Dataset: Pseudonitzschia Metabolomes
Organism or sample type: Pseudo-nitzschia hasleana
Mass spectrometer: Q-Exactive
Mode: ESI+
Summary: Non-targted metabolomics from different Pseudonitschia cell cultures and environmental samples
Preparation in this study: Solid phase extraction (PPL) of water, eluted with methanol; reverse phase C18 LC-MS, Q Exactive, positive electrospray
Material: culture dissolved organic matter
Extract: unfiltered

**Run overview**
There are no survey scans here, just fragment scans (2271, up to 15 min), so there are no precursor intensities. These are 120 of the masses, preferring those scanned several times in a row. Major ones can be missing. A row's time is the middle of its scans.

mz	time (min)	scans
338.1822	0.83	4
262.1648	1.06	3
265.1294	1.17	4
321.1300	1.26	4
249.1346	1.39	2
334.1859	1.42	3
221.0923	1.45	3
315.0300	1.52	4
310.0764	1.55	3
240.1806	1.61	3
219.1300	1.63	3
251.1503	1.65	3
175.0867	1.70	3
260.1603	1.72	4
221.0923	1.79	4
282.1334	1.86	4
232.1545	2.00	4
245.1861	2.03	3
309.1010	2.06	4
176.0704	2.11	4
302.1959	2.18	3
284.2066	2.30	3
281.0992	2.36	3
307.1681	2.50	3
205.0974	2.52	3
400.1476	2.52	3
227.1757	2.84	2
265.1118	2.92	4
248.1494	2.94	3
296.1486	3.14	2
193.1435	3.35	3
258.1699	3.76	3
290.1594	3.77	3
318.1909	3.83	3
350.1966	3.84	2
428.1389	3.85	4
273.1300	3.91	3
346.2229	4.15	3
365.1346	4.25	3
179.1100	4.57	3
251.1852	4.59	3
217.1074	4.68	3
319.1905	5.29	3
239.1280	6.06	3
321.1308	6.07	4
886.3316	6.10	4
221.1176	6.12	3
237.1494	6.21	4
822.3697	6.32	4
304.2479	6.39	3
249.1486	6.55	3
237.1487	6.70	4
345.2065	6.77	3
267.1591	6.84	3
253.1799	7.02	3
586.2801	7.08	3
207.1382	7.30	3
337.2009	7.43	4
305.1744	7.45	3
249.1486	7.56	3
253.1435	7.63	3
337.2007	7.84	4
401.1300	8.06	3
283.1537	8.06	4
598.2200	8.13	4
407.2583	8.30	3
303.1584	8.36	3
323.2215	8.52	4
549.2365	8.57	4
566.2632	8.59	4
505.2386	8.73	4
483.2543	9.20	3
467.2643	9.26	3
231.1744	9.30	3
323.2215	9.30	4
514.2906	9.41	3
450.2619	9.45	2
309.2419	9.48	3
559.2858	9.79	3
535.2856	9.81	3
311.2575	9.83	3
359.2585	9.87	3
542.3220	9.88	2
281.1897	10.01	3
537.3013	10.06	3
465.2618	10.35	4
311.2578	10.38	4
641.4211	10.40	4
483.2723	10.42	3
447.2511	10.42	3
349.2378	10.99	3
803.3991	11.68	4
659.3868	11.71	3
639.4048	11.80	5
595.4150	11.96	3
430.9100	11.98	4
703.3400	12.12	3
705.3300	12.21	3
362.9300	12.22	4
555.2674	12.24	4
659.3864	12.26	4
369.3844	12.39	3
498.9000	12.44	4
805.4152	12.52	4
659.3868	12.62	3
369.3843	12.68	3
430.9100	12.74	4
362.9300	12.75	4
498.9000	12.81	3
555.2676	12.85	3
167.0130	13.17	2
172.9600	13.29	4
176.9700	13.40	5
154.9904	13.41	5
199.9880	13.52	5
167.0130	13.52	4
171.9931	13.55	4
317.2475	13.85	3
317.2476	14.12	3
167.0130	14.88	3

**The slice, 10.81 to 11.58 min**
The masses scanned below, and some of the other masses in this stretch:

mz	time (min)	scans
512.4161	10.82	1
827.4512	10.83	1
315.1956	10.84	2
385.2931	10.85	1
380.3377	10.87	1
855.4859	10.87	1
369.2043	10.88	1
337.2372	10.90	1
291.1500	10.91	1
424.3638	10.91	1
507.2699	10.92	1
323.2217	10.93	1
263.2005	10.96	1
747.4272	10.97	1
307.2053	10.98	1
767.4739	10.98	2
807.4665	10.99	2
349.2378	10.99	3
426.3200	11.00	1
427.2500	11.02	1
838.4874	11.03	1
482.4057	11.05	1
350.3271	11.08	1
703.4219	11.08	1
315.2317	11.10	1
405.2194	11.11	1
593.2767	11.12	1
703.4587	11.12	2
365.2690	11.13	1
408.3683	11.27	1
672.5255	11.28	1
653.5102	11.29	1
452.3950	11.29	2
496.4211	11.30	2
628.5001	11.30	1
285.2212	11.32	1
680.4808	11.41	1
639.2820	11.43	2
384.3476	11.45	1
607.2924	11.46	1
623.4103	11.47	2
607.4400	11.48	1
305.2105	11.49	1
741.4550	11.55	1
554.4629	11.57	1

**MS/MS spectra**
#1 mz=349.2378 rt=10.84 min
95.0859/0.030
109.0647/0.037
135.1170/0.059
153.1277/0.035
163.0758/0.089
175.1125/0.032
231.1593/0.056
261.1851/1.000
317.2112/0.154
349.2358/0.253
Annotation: Ion C21H33O4+, likely [M+H]+ of C21H32O4; structure open. Confidence 0.87.
Annotated peaks: m/z 135.1170 C10H15+ | m/z 163.0758 C10H11O2+ | m/z 231.1593 C12H23O4+ | m/z 261.1851 C17H25O2+ (C4H8O2 lost) | m/z 317.2112 C20H29O3+ (CH4O lost) | m/z 349.2358 C21H33O4+ precursor

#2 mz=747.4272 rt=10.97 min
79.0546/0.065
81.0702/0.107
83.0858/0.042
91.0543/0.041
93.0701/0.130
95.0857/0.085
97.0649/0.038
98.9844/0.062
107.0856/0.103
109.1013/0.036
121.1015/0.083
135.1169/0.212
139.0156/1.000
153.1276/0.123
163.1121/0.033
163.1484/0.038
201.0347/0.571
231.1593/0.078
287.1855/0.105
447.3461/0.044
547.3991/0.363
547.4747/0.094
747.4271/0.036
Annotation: Ranked ion formulas (unconfirmed): C43H64NaO7S+ 0.08. By mass alone: 153.1276 C10H17O+, 135.1169 C10H15+, 121.1015 C9H13+, 107.0856 C8H11+, 95.0857 C7H11+, 93.0701 C7H9+, 81.0702 C6H9+, 79.0546 C6H7+.

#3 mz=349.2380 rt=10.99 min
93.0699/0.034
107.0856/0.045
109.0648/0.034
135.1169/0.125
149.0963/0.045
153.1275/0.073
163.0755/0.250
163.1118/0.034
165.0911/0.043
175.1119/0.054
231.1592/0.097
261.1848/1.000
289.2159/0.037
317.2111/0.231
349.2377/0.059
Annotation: Ion formula C21H33O4+; adduct and structure open. Confidence 1.00.
Annotated peaks: m/z 107.0856 C8H11+ | m/z 135.1169 C10H15+ | m/z 149.0963 C10H13O+ | m/z 153.1275 C10H17O+ | m/z 163.0755 C10H11O2+ | m/z 165.0911 C10H13O2+ | m/z 175.1119 C12H15O+ | m/z 231.1592 C12H23O4+ | m/z 261.1848 C17H25O2+ (C4H8O2 lost) | m/z 317.2111 C20H29O3+ (CH4O lost) | m/z 349.2377 C21H33O4+ precursor

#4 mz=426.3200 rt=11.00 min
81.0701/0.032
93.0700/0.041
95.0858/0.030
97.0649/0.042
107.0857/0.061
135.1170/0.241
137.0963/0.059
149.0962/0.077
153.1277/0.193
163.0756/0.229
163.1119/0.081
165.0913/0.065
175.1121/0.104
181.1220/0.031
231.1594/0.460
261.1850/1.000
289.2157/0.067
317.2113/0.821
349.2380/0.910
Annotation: Tentative composition C24H44NO5+. Confidence 0.65.
Annotated peaks: m/z 93.0700 C7H9+ | m/z 97.0649 C6H9O+ | m/z 107.0857 C8H11+ | m/z 135.1170 C10H15+ | m/z 137.0963 C9H13O+ | m/z 149.0962 C10H13O+ | m/z 153.1277 C10H17O+ | m/z 163.0756 C10H11O2+ | m/z 163.1119 C11H15O+ | m/z 165.0913 C10H13O2+ | m/z 175.1121 C12H15O+ | m/z 231.1594 C12H23O4+ | m/z 349.2380 C21H33O4+

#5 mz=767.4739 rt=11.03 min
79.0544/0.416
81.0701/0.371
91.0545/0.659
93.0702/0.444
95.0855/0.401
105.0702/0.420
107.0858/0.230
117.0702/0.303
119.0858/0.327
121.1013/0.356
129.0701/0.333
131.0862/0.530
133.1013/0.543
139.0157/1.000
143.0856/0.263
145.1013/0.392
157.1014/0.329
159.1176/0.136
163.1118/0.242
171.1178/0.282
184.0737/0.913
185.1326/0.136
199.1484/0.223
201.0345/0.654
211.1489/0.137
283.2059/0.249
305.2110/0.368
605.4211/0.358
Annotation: Precursor loses C6H10O5 to 605.4211. By mass alone: 163.1118 C11H15O+, 157.1014 C12H13+, 145.1013 C11H13+, 143.0856 C11H11+, 133.1013 C10H13+, 131.0862 C10H11+, 129.0701 C10H9+, 121.1013 C9H13+, 119.0858 C9H11+, 117.0702 C9H9+, 107.0858 C8H11+, 105.0702 C8H9+, 95.0855 C7H11+, 93.0702 C7H9+, 91.0545 C7H7+, 81.0701 C6H9+, 79.0544 C6H7+. Possible markers: 91.0545 (benzyl or tropylium).

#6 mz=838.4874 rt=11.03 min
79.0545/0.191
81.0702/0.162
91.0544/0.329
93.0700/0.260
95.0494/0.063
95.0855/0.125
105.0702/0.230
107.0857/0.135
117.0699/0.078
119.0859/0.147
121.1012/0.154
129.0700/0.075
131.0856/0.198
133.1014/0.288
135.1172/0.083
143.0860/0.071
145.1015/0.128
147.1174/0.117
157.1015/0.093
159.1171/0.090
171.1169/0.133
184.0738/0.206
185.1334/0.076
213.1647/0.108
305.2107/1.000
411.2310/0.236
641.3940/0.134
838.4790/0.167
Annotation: By mass alone: 171.1169 C13H15+, 159.1171 C12H15+, 157.1015 C12H13+, 147.1174 C11H15+, 145.1015 C11H13+, 143.0860 C11H11+, 135.1172 C10H15+, 133.1014 C10H13+, 131.0856 C10H11+, 129.0700 C10H9+, 121.1012 C9H13+, 119.0859 C9H11+, 117.0699 C9H9+, 107.0857 C8H11+, 105.0702 C8H9+, 95.0855 C7H11+, 95.0494 C6H7O+, 93.0700 C7H9+, 91.0544 C7H7+, 81.0702 C6H9+, 79.0545 C6H7+. Possible markers: 91.0544 (benzyl or tropylium).

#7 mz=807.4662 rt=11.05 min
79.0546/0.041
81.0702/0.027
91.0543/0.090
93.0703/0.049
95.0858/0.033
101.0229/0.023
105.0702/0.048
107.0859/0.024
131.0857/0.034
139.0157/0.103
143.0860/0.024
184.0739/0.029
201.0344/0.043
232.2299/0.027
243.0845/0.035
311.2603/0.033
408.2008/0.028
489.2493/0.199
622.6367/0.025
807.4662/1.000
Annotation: By mass alone: 143.0860 C11H11+, 131.0857 C10H11+, 107.0859 C8H11+, 105.0702 C8H9+, 101.0229 C4H5O3+, 95.0858 C7H11+, 93.0703 C7H9+, 91.0543 C7H7+, 81.0702 C6H9+, 79.0546 C6H7+. Possible markers: 91.0543 (benzyl or tropylium).

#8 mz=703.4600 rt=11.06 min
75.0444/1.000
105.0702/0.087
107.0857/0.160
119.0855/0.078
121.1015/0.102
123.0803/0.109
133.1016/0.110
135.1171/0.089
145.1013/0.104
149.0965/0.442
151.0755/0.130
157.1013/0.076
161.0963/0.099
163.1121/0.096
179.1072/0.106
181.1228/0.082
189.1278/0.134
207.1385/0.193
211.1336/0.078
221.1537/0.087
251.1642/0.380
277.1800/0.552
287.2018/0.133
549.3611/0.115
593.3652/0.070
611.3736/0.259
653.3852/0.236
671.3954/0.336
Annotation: By mass alone: 163.1121 C11H15O+, 157.1013 C12H13+, 149.0965 C10H13O+, 145.1013 C11H13+, 135.1171 C10H15+, 133.1016 C10H13+, 123.0803 C8H11O+, 121.1015 C9H13+, 119.0855 C9H11+, 107.0857 C8H11+, 105.0702 C8H9+, 75.0444 C3H7O2+.

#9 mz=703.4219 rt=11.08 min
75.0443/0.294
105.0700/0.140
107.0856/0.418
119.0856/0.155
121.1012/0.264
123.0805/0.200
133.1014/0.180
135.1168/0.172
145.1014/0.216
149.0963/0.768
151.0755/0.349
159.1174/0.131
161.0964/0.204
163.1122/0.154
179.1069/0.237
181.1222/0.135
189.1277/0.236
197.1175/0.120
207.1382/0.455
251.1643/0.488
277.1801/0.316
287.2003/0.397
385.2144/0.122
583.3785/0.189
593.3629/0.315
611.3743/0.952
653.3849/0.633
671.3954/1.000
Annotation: Ranked ion formulas (unconfirmed): C43H59O8+ 0.35. Precursor loses CH4O to 671.3954. By mass alone: 163.1122 C11H15O+, 159.1174 C12H15+, 151.0755 C9H11O2+, 149.0963 C10H13O+, 145.1014 C11H13+, 135.1168 C10H15+, 133.1014 C10H13+, 123.0805 C8H11O+, 121.1012 C9H13+, 119.0856 C9H11+, 107.0856 C8H11+, 105.0700 C8H9+, 75.0443 C3H7O2+.

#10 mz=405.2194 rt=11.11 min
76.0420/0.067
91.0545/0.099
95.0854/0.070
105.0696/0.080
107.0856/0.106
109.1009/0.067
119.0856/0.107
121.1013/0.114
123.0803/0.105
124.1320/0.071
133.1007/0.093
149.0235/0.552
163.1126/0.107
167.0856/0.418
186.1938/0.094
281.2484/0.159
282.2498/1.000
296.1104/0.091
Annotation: By mass alone: 123.0803 C8H11O+, 121.1013 C9H13+, 119.0856 C9H11+, 109.1009 C8H13+, 107.0856 C8H11+, 105.0696 C8H9+, 95.0854 C7H11+, 91.0545 C7H7+.

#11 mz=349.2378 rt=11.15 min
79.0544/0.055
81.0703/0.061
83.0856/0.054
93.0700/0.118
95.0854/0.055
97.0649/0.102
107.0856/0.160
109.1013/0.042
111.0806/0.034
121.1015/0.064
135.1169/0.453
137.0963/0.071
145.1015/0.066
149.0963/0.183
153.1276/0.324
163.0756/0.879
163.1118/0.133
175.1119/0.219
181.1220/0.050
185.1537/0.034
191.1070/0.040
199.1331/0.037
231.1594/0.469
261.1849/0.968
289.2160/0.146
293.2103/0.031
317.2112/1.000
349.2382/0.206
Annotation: Ion C21H33O4+, likely [M+H]+ of C21H32O4; structure open. Confidence 0.90.
Annotated peaks: m/z 79.0544 C6H7+ | m/z 81.0703 C6H9+ | m/z 83.0856 C6H11+ | m/z 93.0700 C7H9+ | m/z 95.0854 C7H11+ | m/z 97.0649 C6H9O+ | m/z 107.0856 C8H11+ | m/z 109.1013 C8H13+ | m/z 121.1015 C9H13+ | m/z 135.1169 C10H15+ | m/z 137.0963 C9H13O+ | m/z 145.1015 C11H13+ | m/z 149.0963 C10H13O+ | m/z 153.1276 C10H17O+ | m/z 163.0756 C10H11O2+ | m/z 163.1118 C11H15O+ | m/z 175.1119 C12H15O+ | m/z 181.1220 C11H17O2+ | m/z 231.1594 C12H23O4+ | m/z 261.1849 C17H25O2+ (C4H8O2 lost) | m/z 289.2160 C19H29O2+ (C2H4O2 lost) | m/z 317.2112 C20H29O3+ (CH4O lost) | m/z 349.2382 C21H33O4+ precursor

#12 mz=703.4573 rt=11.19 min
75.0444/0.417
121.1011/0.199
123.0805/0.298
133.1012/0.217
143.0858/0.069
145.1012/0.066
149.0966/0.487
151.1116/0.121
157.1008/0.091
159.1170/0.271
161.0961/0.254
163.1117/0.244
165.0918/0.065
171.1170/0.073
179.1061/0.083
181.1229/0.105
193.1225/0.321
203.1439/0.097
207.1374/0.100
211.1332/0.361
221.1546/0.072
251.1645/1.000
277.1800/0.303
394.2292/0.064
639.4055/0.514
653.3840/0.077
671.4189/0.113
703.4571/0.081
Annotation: Ranked ion formulas (unconfirmed): C44H63O7+ 0.75. Top candidate: [M+H]+ of C44H62O7. Under C44H63O7+: peaks explained: 639.4055 C42H55O5+, 277.1800 C17H25O3+, 251.1645 C15H23O3+, 221.1546 C14H21O2+, 211.1332 C12H19O3+, 207.1374 C13H19O2+, 203.1439 C14H19O+, 193.1225 C12H17O2+, 181.1229 C11H17O2+, 179.1061 C11H15O2+, 171.1170 C13H15+, 165.0918 C10H13O2+, 163.1117 C11H15O+, 161.0961 C11H13O+, 159.1170 C12H15+, 157.1008 C12H13+, 151.1116 C10H15O+, 149.0966 C10H13O+, 145.1012 C11H13+, 143.0858 C11H11+, 133.1012 C10H13+, 123.0805 C8H11O+, 121.1011 C9H13+, 75.0444 C3H7O2+.

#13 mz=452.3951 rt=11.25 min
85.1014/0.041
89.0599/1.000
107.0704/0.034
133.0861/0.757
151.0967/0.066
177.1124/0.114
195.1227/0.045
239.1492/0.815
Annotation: Likely CCCCCCCCCCCCCCOCCOCCOCCOCCOCCO or a close isomer (C24H50O6, [M+NH4]+). Confidence 0.75.
Annotated peaks: m/z 85.1014 C6H13+ | m/z 151.0967 C6H15O4+ | m/z 195.1227 C8H19O5+ | m/z 239.1492 C10H23O6+

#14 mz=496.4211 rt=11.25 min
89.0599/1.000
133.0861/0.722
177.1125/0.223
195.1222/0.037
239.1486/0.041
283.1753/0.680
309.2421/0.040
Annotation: Ion C26H58NO7+, likely [M+NH4]+ of C26H54O7; structure open. Confidence 0.92. Likely class: Organooxygen compounds.
Annotated peaks: m/z 239.1486 C10H23O6+ | m/z 283.1753 C12H27O7+

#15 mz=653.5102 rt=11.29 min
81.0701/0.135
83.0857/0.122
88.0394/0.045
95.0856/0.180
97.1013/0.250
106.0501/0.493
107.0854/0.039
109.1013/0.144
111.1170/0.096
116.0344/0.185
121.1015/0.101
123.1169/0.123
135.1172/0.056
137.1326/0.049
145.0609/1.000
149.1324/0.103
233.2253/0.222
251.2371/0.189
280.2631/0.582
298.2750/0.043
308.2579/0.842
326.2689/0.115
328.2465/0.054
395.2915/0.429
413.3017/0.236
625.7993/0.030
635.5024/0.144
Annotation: [M+H]+ of C37H68N2O7; a weak lead is CCCCCC=CCCCCCCCC(=O)OC(CCCCCCCC)CCCCCCCC(=O)NCC(=O)NC(CO)C(=O)O or something close to it. Confidence 0.53. Likely class: Carboxylic acids and derivatives.
Annotated peaks: m/z 81.0701 C6H9+ | m/z 83.0857 C6H11+ | m/z 88.0394 C3H6NO2+ | m/z 95.0856 C7H11+ | m/z 97.1013 C7H13+ | m/z 106.0501 C3H8NO3+ | m/z 109.1013 C8H13+ | m/z 111.1170 C8H15+ | m/z 116.0344 C4H6NO3+ | m/z 121.1015 C9H13+ | m/z 123.1169 C9H15+ | m/z 135.1172 C10H15+ | m/z 137.1326 C10H17+ | m/z 145.0609 C5H9N2O3+ | m/z 149.1324 C11H17+ | m/z 251.2371 C17H31O+ | m/z 280.2631 C18H34NO+ | m/z 298.2750 C18H36NO2+ | m/z 308.2579 C19H34NO2+ | m/z 326.2689 C19H36NO3+ | m/z 395.2915 C22H39N2O4+ | m/z 413.3017 C22H41N2O5+

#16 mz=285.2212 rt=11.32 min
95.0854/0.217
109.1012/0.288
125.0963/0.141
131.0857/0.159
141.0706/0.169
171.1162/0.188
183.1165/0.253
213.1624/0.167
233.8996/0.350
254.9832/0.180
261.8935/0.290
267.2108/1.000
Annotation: Precursor loses H2O to 267.2108. By mass alone: 131.0857 C10H11+, 125.0963 C8H13O+, 109.1012 C8H13+, 95.0854 C7H11+.

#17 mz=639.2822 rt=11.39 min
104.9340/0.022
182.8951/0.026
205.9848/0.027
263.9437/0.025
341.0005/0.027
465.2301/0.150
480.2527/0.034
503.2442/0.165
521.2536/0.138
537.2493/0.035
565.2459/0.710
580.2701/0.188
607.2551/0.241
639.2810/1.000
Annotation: Tentative composition C36H39N4O7+. Confidence 0.61.
Annotated peaks: m/z 465.2301 C29H29N4O2+ | m/z 537.2493 C32H33N4O4+ | m/z 565.2459 C33H33N4O5+ (C3H6O2 lost) | m/z 607.2551 C35H35N4O6+ (CH4O lost) | m/z 639.2810 C36H39N4O7+ precursor

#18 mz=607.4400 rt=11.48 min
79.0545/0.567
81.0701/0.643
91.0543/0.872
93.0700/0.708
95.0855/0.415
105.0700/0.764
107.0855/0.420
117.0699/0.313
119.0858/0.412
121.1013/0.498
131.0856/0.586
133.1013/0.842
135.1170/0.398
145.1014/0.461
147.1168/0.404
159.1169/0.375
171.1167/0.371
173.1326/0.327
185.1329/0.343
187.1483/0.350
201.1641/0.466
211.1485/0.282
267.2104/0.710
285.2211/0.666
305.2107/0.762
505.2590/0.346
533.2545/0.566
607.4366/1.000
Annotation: Ranked ion formulas (unconfirmed): C32H63O10+ 0.21. By mass alone: 173.1326 C13H17+, 171.1167 C13H15+, 159.1169 C12H15+, 147.1168 C11H15+, 145.1014 C11H13+, 135.1170 C10H15+, 133.1013 C10H13+, 131.0856 C10H11+, 121.1013 C9H13+, 119.0858 C9H11+, 117.0699 C9H9+, 107.0855 C8H11+, 105.0700 C8H9+, 95.0855 C7H11+, 93.0700 C7H9+, 91.0543 C7H7+, 81.0701 C6H9+, 79.0545 C6H7+. Possible markers: 91.0543 (benzyl or tropylium).

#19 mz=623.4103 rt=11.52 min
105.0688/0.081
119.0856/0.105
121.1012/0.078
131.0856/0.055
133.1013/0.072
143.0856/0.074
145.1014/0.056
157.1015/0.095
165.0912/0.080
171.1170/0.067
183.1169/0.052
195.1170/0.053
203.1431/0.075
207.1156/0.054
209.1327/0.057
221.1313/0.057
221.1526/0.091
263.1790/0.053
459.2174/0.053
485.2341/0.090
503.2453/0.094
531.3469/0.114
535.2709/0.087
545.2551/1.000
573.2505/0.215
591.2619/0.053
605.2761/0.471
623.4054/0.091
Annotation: Tentative composition C42H55O4+. Another ion of the same compound would help confirm this. Some main peaks are unassigned, so the spectrum may be mixed.

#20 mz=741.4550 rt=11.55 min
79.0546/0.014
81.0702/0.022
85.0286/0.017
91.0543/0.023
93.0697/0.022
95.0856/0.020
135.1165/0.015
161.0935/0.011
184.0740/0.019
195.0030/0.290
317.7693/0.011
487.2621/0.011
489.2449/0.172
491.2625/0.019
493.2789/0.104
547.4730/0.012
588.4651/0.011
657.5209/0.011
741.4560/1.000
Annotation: Tentative composition C41H66NaO10+. A better scan would help confirm this.

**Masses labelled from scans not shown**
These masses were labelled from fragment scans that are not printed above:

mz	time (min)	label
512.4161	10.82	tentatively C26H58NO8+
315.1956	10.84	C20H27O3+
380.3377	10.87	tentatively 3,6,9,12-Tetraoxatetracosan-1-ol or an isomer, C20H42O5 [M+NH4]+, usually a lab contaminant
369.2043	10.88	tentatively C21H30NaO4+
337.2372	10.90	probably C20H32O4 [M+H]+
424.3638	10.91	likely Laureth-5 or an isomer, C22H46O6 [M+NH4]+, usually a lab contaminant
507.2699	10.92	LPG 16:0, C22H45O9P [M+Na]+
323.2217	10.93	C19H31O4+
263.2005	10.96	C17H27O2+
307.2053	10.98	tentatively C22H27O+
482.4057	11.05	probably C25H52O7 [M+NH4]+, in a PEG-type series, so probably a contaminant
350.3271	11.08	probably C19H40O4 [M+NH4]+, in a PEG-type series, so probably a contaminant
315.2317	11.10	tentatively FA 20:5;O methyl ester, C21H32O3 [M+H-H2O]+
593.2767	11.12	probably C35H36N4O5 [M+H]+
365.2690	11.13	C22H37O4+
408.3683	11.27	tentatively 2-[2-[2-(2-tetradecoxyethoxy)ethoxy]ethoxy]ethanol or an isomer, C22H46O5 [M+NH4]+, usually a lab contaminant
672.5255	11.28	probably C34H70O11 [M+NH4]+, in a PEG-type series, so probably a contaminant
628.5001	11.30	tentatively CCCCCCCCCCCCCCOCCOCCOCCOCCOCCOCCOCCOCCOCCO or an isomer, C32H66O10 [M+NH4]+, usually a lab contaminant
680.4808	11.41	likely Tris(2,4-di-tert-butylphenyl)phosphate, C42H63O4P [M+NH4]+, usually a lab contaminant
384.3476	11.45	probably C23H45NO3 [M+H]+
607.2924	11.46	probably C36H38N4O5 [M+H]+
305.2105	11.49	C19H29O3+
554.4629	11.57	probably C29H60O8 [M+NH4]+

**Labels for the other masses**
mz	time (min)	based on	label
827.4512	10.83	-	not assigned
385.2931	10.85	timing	probably [M+Na]+ of the molecule that gives 380.3377 (tentatively 3,6,9,12-Tetraoxatetracosan-1-ol or an isomer), usually a lab contaminant
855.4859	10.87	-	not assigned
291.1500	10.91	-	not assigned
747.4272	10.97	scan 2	not assigned
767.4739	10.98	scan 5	not assigned
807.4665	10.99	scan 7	not assigned
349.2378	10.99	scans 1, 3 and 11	probably C21H32O4 [M+H]+
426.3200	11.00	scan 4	tentatively C24H44NO5+
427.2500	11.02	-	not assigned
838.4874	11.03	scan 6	not assigned
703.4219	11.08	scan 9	not assigned
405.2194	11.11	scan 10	not assigned
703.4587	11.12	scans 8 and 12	not assigned
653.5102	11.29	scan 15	tentatively CCCCCC=CCCCCCCCC(=O)OC(CCCCCCCC)CCCCCCCC(=O)NCC(=O)NC(CO)C(=O)O or an isomer, C37H68N2O7 [M+H]+
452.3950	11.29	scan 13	likely CCCCCCCCCCCCCCOCCOCCOCCOCCOCCO or an isomer, C24H50O6 [M+NH4]+, usually a lab contaminant
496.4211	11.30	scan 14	probably C26H54O7 [M+NH4]+, in a PEG-type series, so probably a contaminant
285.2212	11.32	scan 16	not assigned
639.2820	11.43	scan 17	tentatively C36H39N4O7+
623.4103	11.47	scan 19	tentatively C42H55O4+ (the spectrum may be mixed)
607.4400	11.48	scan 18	not assigned
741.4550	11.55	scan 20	tentatively C41H66NaO10+

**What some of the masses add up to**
- At 10.87 min, 2 masses probably come from one molecule, tentatively 3,6,9,12-Tetraoxatetracosan-1-ol or an isomer (C20H42O5), usually a lab contaminant: 380.3377 [M+NH4]+ and 385.2931 [M+Na]+.